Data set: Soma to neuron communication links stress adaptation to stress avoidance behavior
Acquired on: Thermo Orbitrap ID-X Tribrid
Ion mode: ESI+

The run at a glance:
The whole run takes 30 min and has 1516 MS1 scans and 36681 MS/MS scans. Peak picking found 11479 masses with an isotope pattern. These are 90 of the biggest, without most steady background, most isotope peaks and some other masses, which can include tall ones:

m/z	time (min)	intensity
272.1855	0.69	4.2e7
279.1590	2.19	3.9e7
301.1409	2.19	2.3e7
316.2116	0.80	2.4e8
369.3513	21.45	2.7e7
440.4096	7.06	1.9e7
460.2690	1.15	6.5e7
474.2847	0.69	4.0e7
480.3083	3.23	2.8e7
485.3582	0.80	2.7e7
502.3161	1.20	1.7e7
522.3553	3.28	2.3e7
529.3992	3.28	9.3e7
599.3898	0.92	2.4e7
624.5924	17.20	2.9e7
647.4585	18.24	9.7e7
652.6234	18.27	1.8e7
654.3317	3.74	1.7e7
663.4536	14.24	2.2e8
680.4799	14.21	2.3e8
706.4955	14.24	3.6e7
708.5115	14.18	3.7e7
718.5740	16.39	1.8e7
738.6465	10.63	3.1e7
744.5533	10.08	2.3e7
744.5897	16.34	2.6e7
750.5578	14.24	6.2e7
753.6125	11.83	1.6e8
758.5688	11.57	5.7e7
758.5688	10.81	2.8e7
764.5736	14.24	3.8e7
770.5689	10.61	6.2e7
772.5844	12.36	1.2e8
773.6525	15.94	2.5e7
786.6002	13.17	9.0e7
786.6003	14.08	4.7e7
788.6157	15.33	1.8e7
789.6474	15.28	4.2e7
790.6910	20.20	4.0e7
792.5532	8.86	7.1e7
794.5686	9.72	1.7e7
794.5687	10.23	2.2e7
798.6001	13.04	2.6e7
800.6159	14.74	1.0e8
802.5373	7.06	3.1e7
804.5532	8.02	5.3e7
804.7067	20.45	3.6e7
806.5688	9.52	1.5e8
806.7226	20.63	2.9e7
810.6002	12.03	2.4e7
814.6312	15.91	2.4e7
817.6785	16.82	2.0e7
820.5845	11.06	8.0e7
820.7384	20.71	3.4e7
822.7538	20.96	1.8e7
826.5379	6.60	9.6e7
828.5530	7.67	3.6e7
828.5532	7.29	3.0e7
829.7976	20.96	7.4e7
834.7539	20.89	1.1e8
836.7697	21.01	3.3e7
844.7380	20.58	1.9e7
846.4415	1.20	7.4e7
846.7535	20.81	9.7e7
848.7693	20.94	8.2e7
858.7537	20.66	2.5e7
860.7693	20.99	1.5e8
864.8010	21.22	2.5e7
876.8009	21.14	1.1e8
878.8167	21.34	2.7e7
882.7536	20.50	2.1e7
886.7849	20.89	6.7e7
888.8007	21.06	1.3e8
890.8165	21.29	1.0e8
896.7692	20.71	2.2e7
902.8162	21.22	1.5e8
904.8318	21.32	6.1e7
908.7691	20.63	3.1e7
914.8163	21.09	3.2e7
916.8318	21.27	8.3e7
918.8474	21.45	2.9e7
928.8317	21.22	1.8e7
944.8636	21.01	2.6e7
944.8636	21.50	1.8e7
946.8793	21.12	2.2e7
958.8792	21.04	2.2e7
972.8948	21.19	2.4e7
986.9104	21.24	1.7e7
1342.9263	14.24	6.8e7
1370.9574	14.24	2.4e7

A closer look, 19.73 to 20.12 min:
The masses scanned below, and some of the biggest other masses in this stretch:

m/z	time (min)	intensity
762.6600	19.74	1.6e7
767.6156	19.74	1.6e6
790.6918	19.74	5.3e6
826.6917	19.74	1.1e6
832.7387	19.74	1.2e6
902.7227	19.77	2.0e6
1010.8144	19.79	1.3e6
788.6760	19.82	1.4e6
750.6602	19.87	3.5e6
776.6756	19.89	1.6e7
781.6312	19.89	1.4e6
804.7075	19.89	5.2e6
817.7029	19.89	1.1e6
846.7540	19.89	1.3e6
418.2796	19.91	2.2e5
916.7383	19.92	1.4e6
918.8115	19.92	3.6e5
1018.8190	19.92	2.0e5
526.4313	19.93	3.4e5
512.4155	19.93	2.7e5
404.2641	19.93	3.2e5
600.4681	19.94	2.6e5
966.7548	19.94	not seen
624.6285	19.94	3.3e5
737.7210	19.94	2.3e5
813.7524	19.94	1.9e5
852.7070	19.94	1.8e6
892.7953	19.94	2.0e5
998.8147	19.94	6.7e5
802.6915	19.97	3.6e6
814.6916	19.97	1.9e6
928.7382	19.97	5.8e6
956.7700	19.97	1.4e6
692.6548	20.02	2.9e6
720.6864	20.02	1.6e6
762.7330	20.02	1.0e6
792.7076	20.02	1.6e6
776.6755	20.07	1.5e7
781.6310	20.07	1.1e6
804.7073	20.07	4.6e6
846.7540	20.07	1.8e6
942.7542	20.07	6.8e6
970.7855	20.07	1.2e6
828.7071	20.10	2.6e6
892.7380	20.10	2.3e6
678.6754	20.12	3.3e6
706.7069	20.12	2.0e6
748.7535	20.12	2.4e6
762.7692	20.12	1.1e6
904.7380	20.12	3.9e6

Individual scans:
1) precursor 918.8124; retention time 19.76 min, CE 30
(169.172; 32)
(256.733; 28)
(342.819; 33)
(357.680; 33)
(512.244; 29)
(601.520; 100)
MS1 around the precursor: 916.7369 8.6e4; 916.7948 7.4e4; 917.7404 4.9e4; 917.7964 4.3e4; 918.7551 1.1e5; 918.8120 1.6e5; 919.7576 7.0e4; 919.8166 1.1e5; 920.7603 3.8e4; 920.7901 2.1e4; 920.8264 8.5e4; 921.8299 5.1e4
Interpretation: Ion formula probably C57H108NO7+. A better scan would help confirm this. Much of the strong signal is not assigned to this ion.

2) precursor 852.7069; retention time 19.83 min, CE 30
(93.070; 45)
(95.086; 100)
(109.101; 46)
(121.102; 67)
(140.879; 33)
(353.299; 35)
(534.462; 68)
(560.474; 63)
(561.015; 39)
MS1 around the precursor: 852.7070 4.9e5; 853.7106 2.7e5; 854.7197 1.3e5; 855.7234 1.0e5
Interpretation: Likely formula C54H90O6 ([M+NH4]+, ion C54H94NO6+). Class: Glycerolipids.
Peaks: m/z 93.070 C7H9+ | m/z 95.086 C7H11+ | m/z 109.101 C8H13+ | m/z 121.102 C9H13+ | m/z 534.462 C34H62O4+•

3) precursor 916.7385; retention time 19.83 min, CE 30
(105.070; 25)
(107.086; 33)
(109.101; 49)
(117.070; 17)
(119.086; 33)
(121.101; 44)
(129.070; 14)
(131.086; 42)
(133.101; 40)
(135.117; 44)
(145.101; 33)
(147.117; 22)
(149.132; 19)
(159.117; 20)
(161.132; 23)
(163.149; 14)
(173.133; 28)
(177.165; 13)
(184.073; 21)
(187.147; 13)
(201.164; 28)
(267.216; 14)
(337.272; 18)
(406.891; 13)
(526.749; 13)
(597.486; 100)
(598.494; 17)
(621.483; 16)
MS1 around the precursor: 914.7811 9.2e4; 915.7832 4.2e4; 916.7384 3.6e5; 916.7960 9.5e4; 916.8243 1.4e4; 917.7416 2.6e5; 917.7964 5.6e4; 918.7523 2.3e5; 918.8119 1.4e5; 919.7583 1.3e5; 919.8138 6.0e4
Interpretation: Ion formula probably C59H98NO6+.
Peaks: m/z 105.070 C8H9+ | m/z 107.086 C8H11+ | m/z 109.101 C8H13+ | m/z 117.070 C9H9+ | m/z 119.086 C9H11+ | m/z 121.101 C9H13+ | m/z 129.070 C10H9+ | m/z 131.086 C10H11+ | m/z 133.101 C10H13+ | m/z 135.117 C10H15+ | m/z 145.101 C11H13+ | m/z 147.117 C11H15+ | m/z 149.132 C11H17+ | m/z 159.117 C12H15+ | m/z 161.132 C12H17+ | m/z 173.133 C13H17+ | m/z 187.147 C14H19+ | m/z 201.164 C15H21+ | m/z 597.486 C39H65O4+ | m/z 598.494 C39H66O4+•

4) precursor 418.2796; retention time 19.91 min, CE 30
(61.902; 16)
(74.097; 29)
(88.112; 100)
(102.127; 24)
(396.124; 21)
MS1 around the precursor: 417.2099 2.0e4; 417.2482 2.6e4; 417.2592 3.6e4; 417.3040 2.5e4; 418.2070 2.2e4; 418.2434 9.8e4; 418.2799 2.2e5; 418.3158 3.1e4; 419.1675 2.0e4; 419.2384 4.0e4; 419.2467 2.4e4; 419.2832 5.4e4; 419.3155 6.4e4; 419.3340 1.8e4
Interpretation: Ion formula probably C21H40NO7+. A better scan would help confirm this.
Peaks: m/z 74.097 C4H12N+ | m/z 88.112 C5H14N+ | m/z 102.127 C6H16N+

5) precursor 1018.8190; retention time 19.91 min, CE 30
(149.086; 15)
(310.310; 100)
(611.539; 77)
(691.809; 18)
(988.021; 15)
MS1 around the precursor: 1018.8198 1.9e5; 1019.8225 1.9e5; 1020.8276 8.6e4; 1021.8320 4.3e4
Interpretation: Likely formula C61H112NO8P ([M+H]+, ion C61H113NO8P+).
Candidates for C61H112NO8P [M+H]+, with the chance of each: CCC=CCC=CCC=CCC=CCC=CCCCCCCCCCCCCCCCCCCCCCC(=O)OCC(O)COP(=O)(O)OCCNC(=O)CCCCCCCCCCCCCCCCC: 18% | CCCCCC=CCC=CCC=CCC=CCC=CCCCCCCCCCCCCCCCCCCC(=O)OCC(O)COP(=O)(O)OCCNC(=O)CCCCCCCCCCCCCCCCC: 10% | CCCCC=CCCCCCCCCCCC=COCC(COP(=O)(O)OCCNC(=O)CCCCCCCCCCCCCCCCC)OC(=O)CCCCCCC=CCC=CCC=CCCCCC: 4% | CCCCCC=CCC=CCC=CCC=CCCCCCC(=O)OC(COC=CCCCCCCCCCCCCCC)COP(=O)(O)OCCNC(=O)CCCCCCCCCCCCCCCCC: 4% | CCCCCC=CCC=CCC=CCC=CCCCCCCCC(=O)OC(COC=CCCCCCCCCCCCC)COP(=O)(O)OCCNC(=O)CCCCCCCCCCCCCCCCC: 3% | none of these: 61%
Peaks: m/z 310.310 C20H40NO+ | m/z 611.539 C41H71O3+

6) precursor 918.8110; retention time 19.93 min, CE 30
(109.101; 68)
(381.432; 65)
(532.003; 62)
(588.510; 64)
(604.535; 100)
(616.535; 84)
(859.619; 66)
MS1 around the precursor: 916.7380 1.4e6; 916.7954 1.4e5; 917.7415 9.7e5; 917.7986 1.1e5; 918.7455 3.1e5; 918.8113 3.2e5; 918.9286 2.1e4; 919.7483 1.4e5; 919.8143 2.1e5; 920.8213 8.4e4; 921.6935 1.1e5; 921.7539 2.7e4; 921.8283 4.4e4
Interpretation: Ion formula probably C57H108NO7+. A better scan would help confirm this. The spectrum may be mixed.

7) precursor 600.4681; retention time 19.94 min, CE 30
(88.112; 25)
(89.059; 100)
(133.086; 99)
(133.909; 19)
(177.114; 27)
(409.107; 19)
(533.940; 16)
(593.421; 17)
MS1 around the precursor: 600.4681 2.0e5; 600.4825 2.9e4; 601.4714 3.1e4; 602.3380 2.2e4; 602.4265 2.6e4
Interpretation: Composition C30H66NO10+; not identified further. Class: Organooxygen compounds.
Peaks: m/z 89.059 C4H9O2+ | m/z 133.086 C6H13O3+ | m/z 177.114 C11H15NO+•

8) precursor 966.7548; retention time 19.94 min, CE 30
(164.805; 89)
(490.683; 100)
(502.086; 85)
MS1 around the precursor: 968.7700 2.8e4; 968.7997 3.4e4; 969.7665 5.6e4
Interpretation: Ion formula probably C63H100NO6+. A better scan would help confirm this. Much of the strong signal is not assigned to this ion.

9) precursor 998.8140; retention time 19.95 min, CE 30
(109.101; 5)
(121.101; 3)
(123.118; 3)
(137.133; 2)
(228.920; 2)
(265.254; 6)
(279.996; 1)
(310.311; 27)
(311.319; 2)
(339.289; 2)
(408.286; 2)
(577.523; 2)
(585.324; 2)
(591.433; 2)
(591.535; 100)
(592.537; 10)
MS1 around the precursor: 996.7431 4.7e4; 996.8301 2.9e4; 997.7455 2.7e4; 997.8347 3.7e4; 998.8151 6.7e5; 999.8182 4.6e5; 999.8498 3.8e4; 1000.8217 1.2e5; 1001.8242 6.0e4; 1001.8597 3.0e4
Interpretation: Likely formula C58H112NO9P ([M+H]+, ion C58H113NO9P+). Class: Glycerophospholipids.
Candidates for C58H112NO9P [M+H]+, with the chance of each: CCCCCCCCC=CCCCCCCCC(=O)OC(COC(=O)CCCCCCCCCCCCCCCC)COP(=O)(O)OCCNC(=O)CCCCCCCCCCCCCCCCC: 11% | CCCCCCCCC=CCCCCCCCC(=O)OCC(COP(=O)(O)OCCNC(=O)CCCCCCCCCCCCCCCCC)OC(=O)CCCCCCCCCCCCCCCC: 8% | none of these: 81%
Peaks: m/z 109.101 C8H13+ | m/z 310.311 C20H40NO+ | m/z 591.535 C38H71O4+

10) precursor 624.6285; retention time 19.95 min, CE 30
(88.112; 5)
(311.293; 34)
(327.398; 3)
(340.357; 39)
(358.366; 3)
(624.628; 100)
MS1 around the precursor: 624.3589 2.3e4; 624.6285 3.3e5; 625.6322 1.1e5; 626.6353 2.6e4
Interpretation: Likely formula C40H81NO3 ([M+H]+, ion C40H82NO3+).
Peaks: m/z 88.112 C5H14N+ | m/z 311.293 C20H39O2+ | m/z 340.357 C22H46NO+ | m/z 624.628 C40H82NO3+ precursor

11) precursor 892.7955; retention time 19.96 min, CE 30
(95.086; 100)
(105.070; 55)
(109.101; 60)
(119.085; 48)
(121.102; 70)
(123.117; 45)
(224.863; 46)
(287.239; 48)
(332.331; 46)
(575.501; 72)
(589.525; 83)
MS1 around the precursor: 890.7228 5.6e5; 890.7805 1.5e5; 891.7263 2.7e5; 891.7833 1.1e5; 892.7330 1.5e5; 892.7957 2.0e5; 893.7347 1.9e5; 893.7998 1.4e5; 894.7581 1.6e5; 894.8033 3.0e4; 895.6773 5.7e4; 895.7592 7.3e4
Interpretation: Ion formula probably C55H106NO7+. A better scan would help confirm this.
Peaks: m/z 95.086 C7H11+ | m/z 105.070 C8H9+ | m/z 109.101 C8H13+ | m/z 119.085 C9H11+ | m/z 121.102 C9H13+ | m/z 123.117 C9H15+ | m/z 332.331 C23H42N+

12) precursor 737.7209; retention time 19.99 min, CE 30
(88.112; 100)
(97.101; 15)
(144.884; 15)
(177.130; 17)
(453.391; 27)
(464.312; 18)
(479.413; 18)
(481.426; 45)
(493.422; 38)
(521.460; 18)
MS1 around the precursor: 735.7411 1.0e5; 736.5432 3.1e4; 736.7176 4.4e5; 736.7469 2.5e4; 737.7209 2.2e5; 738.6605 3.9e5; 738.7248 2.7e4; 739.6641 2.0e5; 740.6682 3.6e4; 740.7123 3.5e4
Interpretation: Ion formula probably C47H94NO4+. What was isolated is the M+1 isotope of that ion.

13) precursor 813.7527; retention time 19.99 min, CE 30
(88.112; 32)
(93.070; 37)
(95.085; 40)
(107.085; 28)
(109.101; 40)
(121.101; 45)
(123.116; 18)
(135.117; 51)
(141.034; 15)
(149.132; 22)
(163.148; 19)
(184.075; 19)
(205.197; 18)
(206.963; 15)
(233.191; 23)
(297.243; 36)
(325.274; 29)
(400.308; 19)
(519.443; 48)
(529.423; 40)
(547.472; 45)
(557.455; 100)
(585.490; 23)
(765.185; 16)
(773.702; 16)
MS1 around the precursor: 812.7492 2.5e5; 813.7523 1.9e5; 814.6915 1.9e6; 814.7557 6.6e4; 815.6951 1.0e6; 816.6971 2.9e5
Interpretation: Low-mass fragments fit 123.116 C9H15+, 109.101 C8H13+, 107.085 C8H11+, 95.085 C7H11+, 93.070 C7H9+, 88.112 C5H14N+. Formula: undetermined. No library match.

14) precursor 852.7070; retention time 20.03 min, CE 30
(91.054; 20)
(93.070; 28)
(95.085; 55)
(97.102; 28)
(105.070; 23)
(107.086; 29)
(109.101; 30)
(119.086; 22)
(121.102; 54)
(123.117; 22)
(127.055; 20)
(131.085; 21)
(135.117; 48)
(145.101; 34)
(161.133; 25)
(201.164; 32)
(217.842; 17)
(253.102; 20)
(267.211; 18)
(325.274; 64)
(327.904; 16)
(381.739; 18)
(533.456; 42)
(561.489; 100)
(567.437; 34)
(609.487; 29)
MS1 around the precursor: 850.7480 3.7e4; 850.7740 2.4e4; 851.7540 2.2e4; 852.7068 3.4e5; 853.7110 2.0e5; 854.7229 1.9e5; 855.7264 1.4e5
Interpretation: Composition C54H94NO6+; not identified further. Class: Glycerolipids.
Peaks: m/z 91.054 C7H7+ | m/z 93.070 C7H9+ | m/z 95.085 C7H11+ | m/z 97.102 C7H13+ | m/z 105.070 C8H9+ | m/z 107.086 C8H11+ | m/z 109.101 C8H13+ | m/z 119.086 C9H11+ | m/z 121.102 C9H13+ | m/z 123.117 C9H15+ | m/z 127.055 C10H7+ | m/z 131.085 C10H11+ | m/z 135.117 C10H15+ | m/z 145.101 C11H13+ | m/z 161.133 C12H17+ | m/z 201.164 C15H21+ | m/z 253.102 C20H13+ | m/z 267.211 C20H27+ | m/z 533.456 C34H61O4+ | m/z 561.489 C39H63NO+• | m/z 609.487 C40H65O4+

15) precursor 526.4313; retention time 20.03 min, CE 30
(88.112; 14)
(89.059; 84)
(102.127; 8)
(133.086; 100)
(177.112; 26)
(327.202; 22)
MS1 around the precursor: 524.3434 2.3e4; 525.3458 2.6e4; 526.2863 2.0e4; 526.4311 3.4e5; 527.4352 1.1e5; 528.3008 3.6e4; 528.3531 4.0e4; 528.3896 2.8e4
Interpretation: Likely formula C27H56O8 ([M+NH4]+, ion C27H60NO8+). Class: Organooxygen compounds.
Candidates for C27H56O8 [M+NH4]+, with the chance of each: CCCCCCCCCCCCCOCCOCCOCCOCCOCCOCCOCCO: 19% | CCCCCCCCCCCC(C)OCCOCCOCCOCCOCCOCCOCCO (in silico): 10% | none of these: 71%

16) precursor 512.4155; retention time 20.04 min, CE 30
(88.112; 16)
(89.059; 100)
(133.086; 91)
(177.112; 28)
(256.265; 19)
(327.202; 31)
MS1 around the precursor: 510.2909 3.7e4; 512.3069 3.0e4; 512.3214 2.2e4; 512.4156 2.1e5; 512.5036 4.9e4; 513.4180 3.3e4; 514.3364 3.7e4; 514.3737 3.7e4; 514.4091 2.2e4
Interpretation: Likely formula C26H54O8 ([M+NH4]+, ion C26H58NO8+). Class: Organooxygen compounds.
Peaks: m/z 89.059 C4H9O2+ | m/z 133.086 C6H13O3+ | m/z 177.112 C8H17O4+ | m/z 327.202 C14H31O8+

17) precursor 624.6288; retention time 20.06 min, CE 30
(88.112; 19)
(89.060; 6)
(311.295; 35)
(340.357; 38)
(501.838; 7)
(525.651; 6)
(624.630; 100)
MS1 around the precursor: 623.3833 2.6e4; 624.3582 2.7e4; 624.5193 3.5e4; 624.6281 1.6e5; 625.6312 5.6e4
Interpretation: Composition C40H82NO3+; not identified further.
Peaks: m/z 88.112 C5H14N+ | m/z 340.357 C22H46NO+ | m/z 624.630 C40H82NO3+ precursor

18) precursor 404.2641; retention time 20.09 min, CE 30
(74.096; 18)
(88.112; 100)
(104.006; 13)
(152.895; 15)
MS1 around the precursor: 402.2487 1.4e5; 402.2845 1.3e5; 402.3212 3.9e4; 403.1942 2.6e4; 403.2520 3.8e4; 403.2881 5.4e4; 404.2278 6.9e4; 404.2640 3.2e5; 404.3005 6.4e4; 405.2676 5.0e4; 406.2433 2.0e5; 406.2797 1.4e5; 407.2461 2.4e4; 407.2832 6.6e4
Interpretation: Ion formula probably C20H38NO7+. A better scan would help confirm this.
Peaks: m/z 74.096 C4H12N+ | m/z 88.112 C5H14N+

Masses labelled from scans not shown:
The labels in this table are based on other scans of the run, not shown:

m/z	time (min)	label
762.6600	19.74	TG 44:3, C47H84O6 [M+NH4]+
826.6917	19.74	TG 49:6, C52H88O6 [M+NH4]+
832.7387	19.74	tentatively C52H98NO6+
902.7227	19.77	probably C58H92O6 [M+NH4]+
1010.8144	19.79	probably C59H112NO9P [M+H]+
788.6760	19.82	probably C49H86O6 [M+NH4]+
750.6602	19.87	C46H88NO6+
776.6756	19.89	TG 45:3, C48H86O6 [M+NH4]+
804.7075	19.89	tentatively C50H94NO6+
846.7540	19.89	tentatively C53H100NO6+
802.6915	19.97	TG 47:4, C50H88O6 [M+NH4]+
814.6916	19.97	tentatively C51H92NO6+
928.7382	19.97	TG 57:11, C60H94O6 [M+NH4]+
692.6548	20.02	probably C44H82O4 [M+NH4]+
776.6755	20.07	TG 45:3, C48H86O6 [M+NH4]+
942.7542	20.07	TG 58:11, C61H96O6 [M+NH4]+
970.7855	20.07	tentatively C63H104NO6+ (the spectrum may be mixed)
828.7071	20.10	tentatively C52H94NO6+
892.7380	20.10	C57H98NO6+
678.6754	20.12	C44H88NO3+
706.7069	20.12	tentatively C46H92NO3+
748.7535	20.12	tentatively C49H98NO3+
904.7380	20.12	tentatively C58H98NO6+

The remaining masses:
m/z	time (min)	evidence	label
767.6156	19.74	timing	probably [M+Na]+ of the molecule that gives 762.6600 (TG 44:3)
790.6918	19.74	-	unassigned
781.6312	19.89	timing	probably [M+Na]+ of the molecule that gives 776.6756 (TG 45:3)
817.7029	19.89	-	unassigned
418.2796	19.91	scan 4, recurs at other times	tentatively C21H40NO7+ (perhaps background, or a peak's tail)
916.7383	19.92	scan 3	tentatively C59H98NO6+
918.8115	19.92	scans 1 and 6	tentatively C57H108NO7+ (the spectrum may be mixed)
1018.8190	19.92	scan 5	probably C61H112NO8P [M+H]+
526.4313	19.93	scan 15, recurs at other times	probably C27H56O8 [M+NH4]+ (perhaps background, or a peak's tail)
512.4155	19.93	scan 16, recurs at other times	probably C26H54O8 [M+NH4]+ (perhaps background, or a peak's tail)
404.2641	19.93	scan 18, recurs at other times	tentatively C20H38NO7+ (perhaps background, or a peak's tail)
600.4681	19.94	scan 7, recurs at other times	C30H66NO10+ (perhaps background, or a peak's tail)
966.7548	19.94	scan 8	tentatively C63H100NO6+ (the spectrum may be mixed) (not in the survey scan, so doubtful)
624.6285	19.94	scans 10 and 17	probably C40H81NO3 [M+H]+
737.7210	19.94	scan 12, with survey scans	probably an isotope peak of 736.7176
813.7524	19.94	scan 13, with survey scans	probably an isotope peak of 812.7491
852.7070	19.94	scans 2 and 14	probably C54H90O6 [M+NH4]+
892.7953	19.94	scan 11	tentatively C55H106NO7+
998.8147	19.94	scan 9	probably C58H112NO9P [M+H]+
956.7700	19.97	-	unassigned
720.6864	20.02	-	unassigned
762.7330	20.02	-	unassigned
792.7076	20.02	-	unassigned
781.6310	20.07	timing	probably [M+Na]+ of the molecule that gives 776.6755 (TG 45:3)
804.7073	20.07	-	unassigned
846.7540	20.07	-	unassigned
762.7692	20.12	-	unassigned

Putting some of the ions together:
- At 19.74 min, 2 masses probably come from one molecule, TG 44:3 (C47H84O6): 762.6600 [M+NH4]+ and 767.6156 [M+Na]+.
- At 19.89 min, 2 masses probably come from one molecule, TG 45:3 (C48H86O6): 776.6756 [M+NH4]+ and 781.6312 [M+Na]+.
- At 20.07 min, 2 masses probably come from one molecule, TG 45:3 (C48H86O6): 776.6755 [M+NH4]+ and 781.6310 [M+Na]+.